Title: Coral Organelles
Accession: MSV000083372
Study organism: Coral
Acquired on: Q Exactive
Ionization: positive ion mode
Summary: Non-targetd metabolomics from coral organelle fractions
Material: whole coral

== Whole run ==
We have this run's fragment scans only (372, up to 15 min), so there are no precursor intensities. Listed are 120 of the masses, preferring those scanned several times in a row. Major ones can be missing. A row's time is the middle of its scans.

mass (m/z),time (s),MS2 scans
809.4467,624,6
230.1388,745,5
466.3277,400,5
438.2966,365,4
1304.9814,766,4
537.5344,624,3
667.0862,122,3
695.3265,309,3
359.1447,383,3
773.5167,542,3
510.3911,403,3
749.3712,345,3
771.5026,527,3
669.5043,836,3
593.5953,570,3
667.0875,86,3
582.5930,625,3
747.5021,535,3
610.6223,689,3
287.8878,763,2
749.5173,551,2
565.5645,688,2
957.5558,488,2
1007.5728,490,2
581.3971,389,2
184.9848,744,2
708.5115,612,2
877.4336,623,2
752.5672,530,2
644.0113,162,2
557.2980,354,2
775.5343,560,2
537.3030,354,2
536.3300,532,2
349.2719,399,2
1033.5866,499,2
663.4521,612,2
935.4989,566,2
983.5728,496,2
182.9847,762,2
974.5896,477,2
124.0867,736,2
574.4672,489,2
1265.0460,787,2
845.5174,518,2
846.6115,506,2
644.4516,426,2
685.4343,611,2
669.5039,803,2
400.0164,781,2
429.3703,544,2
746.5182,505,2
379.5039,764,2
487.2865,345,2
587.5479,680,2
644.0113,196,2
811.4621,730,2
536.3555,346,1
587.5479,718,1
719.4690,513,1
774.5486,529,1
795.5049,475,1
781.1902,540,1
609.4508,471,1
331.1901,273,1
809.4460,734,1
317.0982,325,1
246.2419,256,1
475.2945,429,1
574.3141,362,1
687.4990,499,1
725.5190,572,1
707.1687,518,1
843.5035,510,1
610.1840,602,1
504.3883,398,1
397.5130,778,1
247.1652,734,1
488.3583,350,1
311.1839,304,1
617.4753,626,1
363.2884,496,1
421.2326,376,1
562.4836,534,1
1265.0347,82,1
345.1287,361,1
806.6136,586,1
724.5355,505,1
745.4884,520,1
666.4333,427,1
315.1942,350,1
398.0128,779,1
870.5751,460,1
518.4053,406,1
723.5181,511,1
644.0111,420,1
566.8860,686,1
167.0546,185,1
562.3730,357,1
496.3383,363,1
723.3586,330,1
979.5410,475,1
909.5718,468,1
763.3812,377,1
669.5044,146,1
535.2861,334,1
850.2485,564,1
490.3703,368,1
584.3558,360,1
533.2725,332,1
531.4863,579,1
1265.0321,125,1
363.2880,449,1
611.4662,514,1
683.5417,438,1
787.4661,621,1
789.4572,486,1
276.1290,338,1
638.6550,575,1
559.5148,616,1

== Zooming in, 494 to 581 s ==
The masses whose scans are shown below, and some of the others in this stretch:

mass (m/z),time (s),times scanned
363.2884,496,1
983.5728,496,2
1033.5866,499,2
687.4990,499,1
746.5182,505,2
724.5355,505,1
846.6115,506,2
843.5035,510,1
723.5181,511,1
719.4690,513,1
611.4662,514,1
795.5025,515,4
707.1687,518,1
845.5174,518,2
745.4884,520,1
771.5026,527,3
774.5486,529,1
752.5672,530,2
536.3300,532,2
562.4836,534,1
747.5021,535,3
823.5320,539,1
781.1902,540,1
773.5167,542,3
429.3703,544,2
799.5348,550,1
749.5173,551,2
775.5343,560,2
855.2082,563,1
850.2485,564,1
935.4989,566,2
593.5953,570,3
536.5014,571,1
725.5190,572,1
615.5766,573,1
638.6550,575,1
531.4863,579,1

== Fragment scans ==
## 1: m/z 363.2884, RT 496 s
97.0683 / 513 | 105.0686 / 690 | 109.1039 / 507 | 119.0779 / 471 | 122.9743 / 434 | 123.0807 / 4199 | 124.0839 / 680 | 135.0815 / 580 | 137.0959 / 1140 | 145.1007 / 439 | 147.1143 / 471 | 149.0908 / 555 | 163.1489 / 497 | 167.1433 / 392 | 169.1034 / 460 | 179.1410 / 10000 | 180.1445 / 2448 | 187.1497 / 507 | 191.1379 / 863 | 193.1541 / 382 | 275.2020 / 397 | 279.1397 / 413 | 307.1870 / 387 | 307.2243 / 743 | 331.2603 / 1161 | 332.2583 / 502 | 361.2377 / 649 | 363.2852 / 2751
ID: Tentative composition C23H39O3+. This scan alone may not settle the call. Much of the strong signal is not assigned to this ion.

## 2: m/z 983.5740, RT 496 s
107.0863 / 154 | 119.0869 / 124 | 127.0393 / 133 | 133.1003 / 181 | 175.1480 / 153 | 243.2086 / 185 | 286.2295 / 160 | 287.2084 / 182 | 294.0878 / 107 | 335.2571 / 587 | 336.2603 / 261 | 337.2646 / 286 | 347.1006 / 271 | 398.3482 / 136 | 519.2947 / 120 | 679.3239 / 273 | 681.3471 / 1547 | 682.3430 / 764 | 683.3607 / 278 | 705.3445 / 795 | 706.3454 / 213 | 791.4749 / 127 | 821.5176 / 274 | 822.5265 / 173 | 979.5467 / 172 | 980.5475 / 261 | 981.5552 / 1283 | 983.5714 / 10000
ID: Fragments with one fitting formula: 127.0393 C6H7O3+.

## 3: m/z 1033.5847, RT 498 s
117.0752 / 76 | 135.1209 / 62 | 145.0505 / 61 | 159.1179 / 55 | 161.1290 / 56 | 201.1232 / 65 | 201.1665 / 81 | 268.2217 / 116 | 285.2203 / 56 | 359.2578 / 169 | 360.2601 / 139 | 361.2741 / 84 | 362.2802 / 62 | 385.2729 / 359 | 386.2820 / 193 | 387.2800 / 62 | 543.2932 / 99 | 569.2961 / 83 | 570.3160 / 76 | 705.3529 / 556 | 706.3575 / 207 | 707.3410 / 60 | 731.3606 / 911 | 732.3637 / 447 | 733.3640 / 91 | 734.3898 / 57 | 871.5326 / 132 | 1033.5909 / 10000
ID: Mass differences fit C6H10O5 to 871.5326. Fragments with one fitting formula: 161.1290 C7H17N2O2+.

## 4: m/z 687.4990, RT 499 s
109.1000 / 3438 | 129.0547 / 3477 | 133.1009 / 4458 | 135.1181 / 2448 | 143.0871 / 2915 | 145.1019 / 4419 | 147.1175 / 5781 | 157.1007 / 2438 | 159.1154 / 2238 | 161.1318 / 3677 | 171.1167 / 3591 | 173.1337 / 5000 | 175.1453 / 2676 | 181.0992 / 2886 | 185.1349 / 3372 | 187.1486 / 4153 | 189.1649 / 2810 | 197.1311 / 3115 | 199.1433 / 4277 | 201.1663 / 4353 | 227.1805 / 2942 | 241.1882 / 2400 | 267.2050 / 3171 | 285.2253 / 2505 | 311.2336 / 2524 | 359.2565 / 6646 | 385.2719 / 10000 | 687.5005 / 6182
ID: Tentative composition C45H67O5+. This scan alone may not settle the call.

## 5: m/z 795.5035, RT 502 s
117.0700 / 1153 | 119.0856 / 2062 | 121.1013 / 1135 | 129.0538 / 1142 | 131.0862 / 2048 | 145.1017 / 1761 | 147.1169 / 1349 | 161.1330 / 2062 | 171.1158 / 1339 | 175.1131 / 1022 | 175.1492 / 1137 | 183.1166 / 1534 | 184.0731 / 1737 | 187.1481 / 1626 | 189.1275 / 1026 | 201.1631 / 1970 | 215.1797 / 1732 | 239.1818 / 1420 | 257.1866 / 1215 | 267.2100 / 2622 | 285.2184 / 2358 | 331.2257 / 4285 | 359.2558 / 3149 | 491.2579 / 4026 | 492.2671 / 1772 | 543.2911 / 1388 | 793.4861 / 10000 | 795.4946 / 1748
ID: Fragments with one fitting formula: 161.1330 C12H17+, 147.1169 C11H15+, 145.1017 C11H13+, 131.0862 C10H11+, 121.1013 C9H13+, 119.0856 C9H11+, 117.0700 C9H9+.

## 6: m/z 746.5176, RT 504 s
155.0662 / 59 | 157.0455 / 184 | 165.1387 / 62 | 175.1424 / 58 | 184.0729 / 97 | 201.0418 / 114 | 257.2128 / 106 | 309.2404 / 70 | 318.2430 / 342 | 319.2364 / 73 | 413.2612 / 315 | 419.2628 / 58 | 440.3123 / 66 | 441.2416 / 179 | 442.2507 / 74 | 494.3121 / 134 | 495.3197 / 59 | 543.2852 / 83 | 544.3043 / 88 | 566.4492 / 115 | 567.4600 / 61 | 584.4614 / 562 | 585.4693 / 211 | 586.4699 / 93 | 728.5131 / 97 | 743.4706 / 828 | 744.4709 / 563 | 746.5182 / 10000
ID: Tentative composition C41H73NNaO9+. This scan alone may not settle the call.

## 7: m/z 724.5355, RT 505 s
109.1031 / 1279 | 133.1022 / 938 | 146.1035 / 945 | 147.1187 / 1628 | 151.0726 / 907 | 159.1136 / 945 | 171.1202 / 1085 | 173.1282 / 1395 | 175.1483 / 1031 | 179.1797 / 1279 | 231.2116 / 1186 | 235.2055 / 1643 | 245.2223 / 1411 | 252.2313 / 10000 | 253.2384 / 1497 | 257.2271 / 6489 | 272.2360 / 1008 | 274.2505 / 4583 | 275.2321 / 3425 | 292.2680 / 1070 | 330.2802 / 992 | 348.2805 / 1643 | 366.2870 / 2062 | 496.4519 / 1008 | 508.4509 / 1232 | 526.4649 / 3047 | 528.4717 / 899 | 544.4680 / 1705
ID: Composition C41H74NO9+; not identified further.

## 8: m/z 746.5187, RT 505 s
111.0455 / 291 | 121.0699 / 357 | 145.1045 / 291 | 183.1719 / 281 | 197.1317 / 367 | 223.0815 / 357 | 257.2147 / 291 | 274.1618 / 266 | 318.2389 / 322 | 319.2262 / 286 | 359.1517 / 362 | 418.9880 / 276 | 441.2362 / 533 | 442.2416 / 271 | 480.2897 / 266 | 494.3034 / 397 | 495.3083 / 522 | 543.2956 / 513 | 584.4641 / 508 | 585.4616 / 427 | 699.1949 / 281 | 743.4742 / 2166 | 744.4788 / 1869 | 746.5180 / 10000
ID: Tentative composition C41H73NNaO9+. This scan alone may not settle the call.

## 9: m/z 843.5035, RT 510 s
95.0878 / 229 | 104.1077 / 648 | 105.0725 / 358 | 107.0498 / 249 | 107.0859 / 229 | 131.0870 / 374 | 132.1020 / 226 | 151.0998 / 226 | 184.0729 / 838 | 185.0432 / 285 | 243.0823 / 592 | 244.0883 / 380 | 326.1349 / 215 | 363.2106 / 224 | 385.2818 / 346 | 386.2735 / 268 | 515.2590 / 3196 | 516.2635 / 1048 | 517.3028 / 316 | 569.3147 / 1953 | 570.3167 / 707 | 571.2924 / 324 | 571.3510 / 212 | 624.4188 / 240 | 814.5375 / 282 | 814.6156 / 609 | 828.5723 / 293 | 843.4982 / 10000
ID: Fragments with one fitting formula: 132.1020 C6H14NO2+, 107.0859 C8H11+, 107.0498 C7H7O+.

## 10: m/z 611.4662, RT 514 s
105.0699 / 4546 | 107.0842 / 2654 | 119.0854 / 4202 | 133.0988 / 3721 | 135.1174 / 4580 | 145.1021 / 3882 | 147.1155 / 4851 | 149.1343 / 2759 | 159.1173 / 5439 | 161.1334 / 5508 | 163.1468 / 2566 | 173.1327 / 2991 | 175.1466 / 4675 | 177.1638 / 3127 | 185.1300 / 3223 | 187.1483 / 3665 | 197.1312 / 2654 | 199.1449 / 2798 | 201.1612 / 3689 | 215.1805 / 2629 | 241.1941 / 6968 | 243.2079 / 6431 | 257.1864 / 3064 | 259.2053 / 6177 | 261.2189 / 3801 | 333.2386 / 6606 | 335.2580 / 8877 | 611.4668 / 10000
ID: Fragments with one fitting formula: 173.1327 C13H17+, 159.1173 C12H15+, 135.1174 C10H15+, 119.0854 C9H11+, 105.0699 C8H9+.

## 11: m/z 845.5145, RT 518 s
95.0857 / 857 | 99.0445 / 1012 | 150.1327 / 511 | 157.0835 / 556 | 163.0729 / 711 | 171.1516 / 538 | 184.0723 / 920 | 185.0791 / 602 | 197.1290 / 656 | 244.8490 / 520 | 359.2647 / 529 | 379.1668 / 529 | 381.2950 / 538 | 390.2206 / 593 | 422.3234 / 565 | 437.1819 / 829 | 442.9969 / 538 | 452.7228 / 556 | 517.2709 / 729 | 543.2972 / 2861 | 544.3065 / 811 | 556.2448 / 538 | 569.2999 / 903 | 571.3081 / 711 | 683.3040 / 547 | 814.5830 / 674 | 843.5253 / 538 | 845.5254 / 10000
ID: Fragments with one fitting formula: 99.0445 C5H7O2+, 95.0857 C7H11+.

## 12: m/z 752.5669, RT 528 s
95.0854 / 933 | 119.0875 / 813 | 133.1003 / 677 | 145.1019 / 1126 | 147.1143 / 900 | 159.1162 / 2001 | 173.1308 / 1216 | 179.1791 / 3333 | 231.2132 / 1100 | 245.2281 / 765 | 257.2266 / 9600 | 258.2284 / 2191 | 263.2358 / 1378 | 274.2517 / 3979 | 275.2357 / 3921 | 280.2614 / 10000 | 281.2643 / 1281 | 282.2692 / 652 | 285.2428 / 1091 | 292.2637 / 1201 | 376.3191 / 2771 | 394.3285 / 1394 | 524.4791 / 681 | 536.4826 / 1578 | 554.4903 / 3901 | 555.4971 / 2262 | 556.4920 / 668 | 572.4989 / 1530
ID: Composition C43H78NO9+; not identified further. This scan alone may not settle the call.

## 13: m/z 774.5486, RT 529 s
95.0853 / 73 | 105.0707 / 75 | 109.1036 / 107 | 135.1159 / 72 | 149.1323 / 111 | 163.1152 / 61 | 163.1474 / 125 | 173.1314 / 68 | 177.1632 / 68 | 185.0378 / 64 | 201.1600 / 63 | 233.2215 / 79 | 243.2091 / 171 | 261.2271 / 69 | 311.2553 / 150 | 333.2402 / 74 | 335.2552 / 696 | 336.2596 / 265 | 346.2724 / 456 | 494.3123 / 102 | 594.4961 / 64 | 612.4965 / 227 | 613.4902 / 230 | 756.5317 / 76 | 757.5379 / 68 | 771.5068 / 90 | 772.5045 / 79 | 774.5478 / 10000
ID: Probably HexCer 37:4;O3, C43H77NO9, as [M+Na]+. This scan alone may not settle the call. Confidence 0.79.
Fragment ions:
  774.5478 = precursor
  612.4965 = C37H67NNaO4+ (loss of C6H10O5)
  594.4961 = C32H68NO8+ (loss of C11H9NaO)
  494.3123 = C27H44NO7+
  346.2724 = C20H37NNaO2+
  335.2552 = C19H36NaO3+
  333.2402 = C19H34NaO3+
  311.2553 = C17H36NaO3+
  177.1632 = C13H21+
  163.1474 = C12H19+
  149.1323 = C11H17+
  105.0707 = C8H9+
  95.0853 = C7H11+

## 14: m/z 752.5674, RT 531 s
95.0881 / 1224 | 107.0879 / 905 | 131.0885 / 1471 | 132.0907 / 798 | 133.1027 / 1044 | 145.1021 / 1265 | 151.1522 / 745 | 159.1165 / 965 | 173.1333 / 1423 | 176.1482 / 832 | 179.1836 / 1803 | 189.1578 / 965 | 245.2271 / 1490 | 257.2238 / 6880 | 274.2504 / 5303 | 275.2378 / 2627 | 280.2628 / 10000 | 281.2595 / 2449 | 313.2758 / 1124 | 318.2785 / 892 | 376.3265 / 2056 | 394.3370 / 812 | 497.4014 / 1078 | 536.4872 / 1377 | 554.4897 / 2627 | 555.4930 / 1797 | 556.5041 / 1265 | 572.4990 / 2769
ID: Comes out with scan 13, and the two masses fit one molecule, C43H77NO9, as [M+Na]+ there and [M+H]+ here. Tentatively the lipid HexCer 37:4;O3 (C43H77NO9, [M+H]+). Confidence 0.51.
Fragment ions:
  555.4930 = C41H63+
  318.2785 = C21H36NO+
  313.2758 = C22H35N+•
  280.2628 = C18H34NO+
  275.2378 = C19H31O+
  245.2271 = C18H29+
  173.1333 = C13H17+
  159.1165 = C12H15+
  145.1021 = C11H13+

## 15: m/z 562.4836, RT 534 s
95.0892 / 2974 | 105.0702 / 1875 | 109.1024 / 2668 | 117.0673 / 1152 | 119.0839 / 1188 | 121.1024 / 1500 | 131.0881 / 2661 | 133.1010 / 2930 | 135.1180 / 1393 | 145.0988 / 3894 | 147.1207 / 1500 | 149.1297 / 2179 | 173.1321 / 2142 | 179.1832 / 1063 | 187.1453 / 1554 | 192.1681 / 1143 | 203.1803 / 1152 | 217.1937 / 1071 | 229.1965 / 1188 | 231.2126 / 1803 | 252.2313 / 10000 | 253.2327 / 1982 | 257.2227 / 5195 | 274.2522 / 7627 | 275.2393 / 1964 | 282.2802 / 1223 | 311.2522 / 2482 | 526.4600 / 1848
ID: Composition C35H64NO4+; not identified further.

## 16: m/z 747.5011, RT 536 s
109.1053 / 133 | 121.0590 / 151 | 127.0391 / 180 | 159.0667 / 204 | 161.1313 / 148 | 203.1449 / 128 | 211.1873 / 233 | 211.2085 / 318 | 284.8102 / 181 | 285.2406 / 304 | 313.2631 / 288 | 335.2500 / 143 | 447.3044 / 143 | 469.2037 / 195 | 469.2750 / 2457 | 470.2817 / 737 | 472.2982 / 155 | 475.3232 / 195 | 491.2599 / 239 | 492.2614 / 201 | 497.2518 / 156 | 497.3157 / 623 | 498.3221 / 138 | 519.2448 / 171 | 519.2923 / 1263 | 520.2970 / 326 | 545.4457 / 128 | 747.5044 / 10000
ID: Fragments with one fitting formula: 159.0667 C8H7N4+, 127.0391 C6H7O3+.

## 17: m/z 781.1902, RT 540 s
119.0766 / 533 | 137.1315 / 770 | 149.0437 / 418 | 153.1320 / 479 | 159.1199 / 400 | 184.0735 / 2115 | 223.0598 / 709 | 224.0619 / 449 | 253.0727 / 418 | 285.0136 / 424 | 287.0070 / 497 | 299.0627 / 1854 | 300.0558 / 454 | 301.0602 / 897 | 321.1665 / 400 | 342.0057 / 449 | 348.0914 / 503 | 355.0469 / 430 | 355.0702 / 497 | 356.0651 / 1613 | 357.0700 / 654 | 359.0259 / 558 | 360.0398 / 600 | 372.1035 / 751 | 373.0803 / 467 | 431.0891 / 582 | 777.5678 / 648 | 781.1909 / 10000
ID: Reads as siloxane background ion. This scan alone may not settle the call. Confidence 0.93.

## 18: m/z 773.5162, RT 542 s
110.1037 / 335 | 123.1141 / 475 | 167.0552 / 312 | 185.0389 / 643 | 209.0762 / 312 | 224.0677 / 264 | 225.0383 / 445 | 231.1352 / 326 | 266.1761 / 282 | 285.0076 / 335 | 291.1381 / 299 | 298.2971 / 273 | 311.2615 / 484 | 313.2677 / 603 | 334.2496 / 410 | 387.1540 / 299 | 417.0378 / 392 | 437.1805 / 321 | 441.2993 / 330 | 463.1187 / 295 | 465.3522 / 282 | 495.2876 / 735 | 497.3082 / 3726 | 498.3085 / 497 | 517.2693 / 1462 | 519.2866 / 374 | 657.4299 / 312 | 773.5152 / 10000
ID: Reads as siloxane background ion. This scan alone may not settle the call. Confidence 0.93.

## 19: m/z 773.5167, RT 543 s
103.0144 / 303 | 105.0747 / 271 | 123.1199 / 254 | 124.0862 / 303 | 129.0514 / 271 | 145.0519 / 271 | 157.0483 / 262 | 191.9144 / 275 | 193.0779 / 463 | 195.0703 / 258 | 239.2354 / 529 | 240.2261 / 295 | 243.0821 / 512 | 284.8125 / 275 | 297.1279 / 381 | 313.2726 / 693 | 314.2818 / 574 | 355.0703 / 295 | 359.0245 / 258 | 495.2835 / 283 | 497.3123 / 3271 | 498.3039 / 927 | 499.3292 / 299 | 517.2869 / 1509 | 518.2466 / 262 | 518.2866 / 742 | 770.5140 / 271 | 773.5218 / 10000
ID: Reads as siloxane background ion. This scan alone may not settle the call. Confidence 0.93.

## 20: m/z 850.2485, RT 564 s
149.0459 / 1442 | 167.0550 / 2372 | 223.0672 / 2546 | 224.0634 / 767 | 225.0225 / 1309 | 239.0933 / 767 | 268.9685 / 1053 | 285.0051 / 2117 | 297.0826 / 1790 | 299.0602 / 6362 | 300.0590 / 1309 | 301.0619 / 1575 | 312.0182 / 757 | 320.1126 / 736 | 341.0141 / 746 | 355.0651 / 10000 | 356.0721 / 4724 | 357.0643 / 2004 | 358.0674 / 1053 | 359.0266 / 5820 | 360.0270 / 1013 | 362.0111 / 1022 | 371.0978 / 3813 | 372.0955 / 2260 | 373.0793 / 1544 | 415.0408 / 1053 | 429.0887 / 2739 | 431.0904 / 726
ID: Reads as siloxane background ion. Confidence 0.95.

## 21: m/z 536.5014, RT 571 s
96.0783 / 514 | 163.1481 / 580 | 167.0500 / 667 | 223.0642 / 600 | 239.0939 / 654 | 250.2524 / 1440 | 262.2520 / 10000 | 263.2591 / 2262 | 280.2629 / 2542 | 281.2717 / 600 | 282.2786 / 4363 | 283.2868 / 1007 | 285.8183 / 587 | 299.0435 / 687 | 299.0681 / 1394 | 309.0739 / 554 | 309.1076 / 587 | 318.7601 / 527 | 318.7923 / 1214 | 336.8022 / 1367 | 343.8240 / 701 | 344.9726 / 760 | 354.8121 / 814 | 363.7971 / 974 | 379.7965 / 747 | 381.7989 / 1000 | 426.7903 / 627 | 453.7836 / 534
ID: Tentative composition C34H66NO3+. This scan alone may not settle the call.

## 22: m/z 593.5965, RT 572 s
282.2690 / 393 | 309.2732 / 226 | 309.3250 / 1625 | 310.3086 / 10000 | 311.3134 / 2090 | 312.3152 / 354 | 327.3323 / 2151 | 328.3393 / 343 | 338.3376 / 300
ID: Tentative composition C38H77N2O2+. This scan alone may not settle the call.

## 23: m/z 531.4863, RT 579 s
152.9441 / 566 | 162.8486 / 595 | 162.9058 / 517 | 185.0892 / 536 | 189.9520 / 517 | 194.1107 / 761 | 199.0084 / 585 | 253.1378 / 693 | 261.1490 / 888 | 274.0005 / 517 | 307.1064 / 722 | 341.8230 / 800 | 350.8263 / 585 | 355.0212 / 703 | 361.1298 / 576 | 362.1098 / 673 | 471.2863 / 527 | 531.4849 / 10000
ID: Composition C32H64N2NaO2+; not identified further. This ion alone may not settle the call.

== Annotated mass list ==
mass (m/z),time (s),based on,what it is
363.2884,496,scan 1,tentatively C23H39O3+ (the spectrum may be mixed)
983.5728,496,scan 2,not assigned
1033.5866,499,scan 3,not assigned
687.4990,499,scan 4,tentatively C45H67O5+
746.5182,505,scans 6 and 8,tentatively C41H73NNaO9+
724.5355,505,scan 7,probably C41H74NO9+
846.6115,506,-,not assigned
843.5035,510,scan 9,not assigned
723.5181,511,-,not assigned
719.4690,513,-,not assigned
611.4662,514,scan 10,not assigned
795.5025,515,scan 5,not assigned
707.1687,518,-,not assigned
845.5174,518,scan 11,not assigned
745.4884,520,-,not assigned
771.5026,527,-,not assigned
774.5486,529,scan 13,"likely HexCer 37:4;O3, C43H77NO9 [M+Na]+"
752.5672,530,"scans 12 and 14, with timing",probably [M+H]+ of the molecule that gives 774.5486 (likely HexCer 37:4;O3)
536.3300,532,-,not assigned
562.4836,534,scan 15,probably C35H64NO4+
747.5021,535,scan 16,not assigned
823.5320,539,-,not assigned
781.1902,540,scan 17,probably a siloxane background ion
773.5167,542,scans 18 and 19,probably a siloxane background ion
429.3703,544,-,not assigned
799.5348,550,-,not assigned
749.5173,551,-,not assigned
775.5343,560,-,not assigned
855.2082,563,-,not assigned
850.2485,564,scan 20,probably a siloxane background ion
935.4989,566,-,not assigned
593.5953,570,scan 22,tentatively C38H77N2O2+
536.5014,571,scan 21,tentatively C34H66NO3+
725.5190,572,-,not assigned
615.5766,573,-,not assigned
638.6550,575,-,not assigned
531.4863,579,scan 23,probably C32H64N2NaO2+

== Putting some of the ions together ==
- At 529 s, 2 masses probably come from one molecule, likely HexCer 37:4;O3 (C43H77NO9): 774.5486 [M+Na]+ and 752.5672 [M+H]+.